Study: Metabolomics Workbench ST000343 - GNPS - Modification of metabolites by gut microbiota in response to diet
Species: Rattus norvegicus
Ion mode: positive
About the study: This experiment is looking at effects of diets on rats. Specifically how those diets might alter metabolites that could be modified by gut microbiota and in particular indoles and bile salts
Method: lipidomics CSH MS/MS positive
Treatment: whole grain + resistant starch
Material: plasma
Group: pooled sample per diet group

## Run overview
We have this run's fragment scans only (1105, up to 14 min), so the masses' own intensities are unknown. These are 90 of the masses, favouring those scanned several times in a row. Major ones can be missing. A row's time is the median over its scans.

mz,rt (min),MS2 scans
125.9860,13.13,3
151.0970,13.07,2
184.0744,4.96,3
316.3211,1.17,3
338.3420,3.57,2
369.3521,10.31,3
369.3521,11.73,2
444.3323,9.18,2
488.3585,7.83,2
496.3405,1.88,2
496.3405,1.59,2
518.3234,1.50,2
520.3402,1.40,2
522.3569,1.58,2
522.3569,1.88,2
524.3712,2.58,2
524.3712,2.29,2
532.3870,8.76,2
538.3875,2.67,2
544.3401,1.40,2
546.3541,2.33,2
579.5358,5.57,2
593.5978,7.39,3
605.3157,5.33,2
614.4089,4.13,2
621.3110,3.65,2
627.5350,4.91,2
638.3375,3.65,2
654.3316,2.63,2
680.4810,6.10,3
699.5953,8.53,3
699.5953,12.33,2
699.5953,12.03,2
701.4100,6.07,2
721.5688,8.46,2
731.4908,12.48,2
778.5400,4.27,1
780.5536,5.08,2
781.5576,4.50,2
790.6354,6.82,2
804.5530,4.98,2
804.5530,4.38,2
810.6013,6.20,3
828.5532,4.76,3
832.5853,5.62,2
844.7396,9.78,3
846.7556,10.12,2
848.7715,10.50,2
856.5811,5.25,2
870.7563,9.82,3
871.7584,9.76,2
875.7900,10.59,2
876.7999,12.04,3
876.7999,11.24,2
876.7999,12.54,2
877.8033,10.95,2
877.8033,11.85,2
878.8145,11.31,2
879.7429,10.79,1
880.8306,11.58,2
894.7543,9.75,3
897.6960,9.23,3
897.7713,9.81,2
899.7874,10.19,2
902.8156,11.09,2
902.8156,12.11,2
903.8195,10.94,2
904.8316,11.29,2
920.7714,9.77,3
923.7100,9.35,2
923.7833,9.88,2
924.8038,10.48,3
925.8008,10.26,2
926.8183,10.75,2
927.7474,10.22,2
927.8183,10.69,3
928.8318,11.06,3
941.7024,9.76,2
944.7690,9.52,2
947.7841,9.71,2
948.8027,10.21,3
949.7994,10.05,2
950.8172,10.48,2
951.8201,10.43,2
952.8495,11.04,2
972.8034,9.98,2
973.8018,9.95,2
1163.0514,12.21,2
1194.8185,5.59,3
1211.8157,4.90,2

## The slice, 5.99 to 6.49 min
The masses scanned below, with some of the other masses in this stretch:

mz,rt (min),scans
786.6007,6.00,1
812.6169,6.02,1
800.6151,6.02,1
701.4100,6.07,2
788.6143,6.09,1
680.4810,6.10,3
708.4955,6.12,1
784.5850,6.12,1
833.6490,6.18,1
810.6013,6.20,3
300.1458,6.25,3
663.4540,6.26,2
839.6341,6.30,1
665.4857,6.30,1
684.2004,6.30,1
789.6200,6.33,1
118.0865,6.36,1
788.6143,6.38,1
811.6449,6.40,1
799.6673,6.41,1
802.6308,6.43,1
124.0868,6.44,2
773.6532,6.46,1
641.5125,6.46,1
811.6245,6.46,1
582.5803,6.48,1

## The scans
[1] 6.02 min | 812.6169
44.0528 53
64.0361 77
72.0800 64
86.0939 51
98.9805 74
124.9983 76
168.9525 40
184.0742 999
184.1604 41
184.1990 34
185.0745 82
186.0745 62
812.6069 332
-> phosphatidylcholine; PC 38:3; C46H86NO8P; [M+H]+.
Peaks:
72.0800 = C4H10N+
186.0745 = C8H12NO4+
812.6069 = C46H87NO8P+ (precursor)

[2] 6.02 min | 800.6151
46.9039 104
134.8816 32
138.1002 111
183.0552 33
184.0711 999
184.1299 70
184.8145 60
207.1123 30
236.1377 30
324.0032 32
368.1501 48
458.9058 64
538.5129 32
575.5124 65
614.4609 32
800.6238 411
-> Tentative composition C45H87NO8P+.

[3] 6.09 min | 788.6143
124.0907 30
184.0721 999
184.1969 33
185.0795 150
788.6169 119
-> PC 36:1, C44H86NO8P, [M+H]+; phosphatidylcholine by its class-specific fragments.
Peaks:
184.0721 = C5H15NO4P+
185.0795 = C9H13O4+
788.6169 = C44H87NO8P+ (precursor)

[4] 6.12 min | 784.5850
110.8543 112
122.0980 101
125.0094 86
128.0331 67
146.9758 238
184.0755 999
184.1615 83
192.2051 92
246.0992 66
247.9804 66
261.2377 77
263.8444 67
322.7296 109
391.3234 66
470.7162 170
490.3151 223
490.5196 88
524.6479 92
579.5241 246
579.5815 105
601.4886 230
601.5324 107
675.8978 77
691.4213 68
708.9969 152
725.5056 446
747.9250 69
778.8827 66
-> C44H83NO8P+; most likely C44H82NO8P as [M+H]+. No structure assigned.

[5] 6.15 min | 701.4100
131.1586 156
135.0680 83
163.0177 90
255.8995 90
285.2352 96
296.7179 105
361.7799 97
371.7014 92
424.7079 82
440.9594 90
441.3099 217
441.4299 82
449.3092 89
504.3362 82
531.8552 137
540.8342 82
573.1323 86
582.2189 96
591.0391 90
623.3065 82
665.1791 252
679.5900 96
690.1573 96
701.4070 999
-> Tentative composition C42H63KO4P+. This ion alone may not settle the call.

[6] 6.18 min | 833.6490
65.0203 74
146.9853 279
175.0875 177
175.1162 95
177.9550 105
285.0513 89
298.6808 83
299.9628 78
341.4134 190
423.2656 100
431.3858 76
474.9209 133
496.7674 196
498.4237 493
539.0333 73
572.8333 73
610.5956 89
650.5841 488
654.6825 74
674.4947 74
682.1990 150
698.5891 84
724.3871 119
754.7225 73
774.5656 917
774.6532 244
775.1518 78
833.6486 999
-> Tentative composition C47H91N2NaO6P+. A better scan would help confirm this.

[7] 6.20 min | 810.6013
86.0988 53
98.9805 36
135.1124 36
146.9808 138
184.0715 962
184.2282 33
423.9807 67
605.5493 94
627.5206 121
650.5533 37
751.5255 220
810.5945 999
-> C46H85NO8P+; most likely C46H84NO8P as [M+H]+. No structure assigned. A better scan would help confirm this.
Peaks:
605.5493 = C39H73O4+
627.5206 = C40H69NO4+•
751.5255 = C43H76O8P+
810.5945 = C46H85NO8P+ (precursor)

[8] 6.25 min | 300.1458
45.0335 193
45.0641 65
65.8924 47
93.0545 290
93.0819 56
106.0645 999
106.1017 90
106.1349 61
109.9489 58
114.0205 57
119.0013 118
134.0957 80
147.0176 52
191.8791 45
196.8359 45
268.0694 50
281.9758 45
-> No annotation.

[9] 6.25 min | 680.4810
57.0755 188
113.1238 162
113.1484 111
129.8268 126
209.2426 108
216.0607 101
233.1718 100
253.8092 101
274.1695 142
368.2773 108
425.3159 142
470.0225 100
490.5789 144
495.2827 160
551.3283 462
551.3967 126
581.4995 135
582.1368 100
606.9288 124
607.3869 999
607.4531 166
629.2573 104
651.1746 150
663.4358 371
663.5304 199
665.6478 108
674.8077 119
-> Tentative composition C42H67NO4P+. A better scan would help confirm this.

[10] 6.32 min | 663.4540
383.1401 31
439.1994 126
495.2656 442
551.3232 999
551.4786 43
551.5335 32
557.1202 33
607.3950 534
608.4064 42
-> Composition C42H64O4P+; not identified further. A better scan would help confirm this.

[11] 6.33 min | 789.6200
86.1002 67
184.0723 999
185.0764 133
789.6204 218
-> A weak lead: PC 36:1, C44H86NO8P, [M+H]+. The selected precursor is its M+1 isotope peak.

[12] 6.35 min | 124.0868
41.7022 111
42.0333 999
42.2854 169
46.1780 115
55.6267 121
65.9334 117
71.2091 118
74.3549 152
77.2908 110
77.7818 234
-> Composition C6H10N3+; not identified further. A better scan would help confirm this.

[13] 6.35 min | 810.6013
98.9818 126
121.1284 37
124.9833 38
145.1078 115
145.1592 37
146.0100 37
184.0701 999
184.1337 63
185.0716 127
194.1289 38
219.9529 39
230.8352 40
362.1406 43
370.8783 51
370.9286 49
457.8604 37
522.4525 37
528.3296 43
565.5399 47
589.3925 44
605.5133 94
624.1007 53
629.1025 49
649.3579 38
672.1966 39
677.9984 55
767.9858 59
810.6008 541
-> Composition C46H85NO8P+; not identified further.

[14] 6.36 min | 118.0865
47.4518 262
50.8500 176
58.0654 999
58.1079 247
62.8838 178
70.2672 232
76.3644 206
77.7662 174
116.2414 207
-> Composition C5H12NO2+; not identified further. A better scan would help confirm this. Some main peaks are unassigned, so the spectrum may be mixed.

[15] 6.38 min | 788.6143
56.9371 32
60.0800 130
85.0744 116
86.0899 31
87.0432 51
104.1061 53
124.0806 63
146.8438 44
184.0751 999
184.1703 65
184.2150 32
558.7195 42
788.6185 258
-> A weak lead: PC 36:1, C44H86NO8P, [M+H]+. A better scan would help confirm this.
Peaks:
60.0800 = C3H10N+
87.0432 = C4H7O2+
104.1061 = C5H14NO+
184.0751 = C12H10NO+
788.6185 = C44H87NO8P+ (precursor)

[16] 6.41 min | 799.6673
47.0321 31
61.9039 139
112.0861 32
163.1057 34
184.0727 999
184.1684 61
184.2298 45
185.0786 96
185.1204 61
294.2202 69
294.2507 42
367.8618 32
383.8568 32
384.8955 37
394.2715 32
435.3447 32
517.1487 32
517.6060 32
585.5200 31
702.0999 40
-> Level 3: SM 41:2;O2 | C46H91N2O6P | [M+H]+.
Peaks:
184.0727 = C5H15NO4P+
184.1684 = C11H22NO+
294.2202 = C21H28N+

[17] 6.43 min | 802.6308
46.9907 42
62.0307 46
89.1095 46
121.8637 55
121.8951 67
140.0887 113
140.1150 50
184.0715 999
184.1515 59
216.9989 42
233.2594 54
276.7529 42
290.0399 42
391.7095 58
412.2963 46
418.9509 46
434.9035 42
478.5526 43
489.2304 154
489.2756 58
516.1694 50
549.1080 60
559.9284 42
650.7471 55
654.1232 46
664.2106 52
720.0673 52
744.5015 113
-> PC 37:1, C45H88NO8P, [M+H]+; phosphatidylcholine by its class-specific fragments.
Peaks:
412.2963 = C23H43NO3P+

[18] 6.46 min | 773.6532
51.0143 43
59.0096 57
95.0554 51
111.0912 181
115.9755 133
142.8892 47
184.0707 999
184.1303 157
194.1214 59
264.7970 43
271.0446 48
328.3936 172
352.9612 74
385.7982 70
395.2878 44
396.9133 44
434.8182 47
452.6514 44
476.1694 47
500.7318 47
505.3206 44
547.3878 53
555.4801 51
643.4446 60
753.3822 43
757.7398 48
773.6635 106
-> Tentative composition C44H90N2O6P+.

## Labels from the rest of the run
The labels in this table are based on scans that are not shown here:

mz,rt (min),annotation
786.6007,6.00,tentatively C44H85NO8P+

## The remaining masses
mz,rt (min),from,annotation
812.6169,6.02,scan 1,"PC 38:3, C46H86NO8P [M+H]+"
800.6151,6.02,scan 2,tentatively C45H87NO8P+
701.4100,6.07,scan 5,tentatively C42H63KO4P+
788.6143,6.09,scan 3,"PC 36:1, C44H86NO8P [M+H]+"
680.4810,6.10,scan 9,tentatively C42H67NO4P+
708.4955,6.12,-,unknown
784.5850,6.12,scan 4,probably C44H82NO8P [M+H]+
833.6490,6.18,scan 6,tentatively C47H91N2NaO6P+
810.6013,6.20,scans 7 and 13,probably C46H84NO8P [M+H]+
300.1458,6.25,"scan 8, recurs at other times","unknown (perhaps background, or a peak's tail)"
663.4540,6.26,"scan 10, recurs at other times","probably C42H64O4P+ (perhaps background, or a peak's tail)"
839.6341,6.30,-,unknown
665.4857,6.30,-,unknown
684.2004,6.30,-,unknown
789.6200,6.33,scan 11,perhaps an isotope peak of C44H87NO8P+
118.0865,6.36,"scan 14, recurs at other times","probably C5H12NO2+ (the spectrum may be mixed) (perhaps background, or a peak's tail)"
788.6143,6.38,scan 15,"tentatively PC 36:1, C44H86NO8P [M+H]+"
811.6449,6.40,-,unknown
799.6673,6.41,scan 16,"SM 41:2;O2, C46H91N2O6P [M+H]+"
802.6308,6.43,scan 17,"PC 37:1, C45H88NO8P [M+H]+"
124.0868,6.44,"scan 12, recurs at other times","probably C6H10N3+ (perhaps background, or a peak's tail)"
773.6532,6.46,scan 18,tentatively C44H90N2O6P+
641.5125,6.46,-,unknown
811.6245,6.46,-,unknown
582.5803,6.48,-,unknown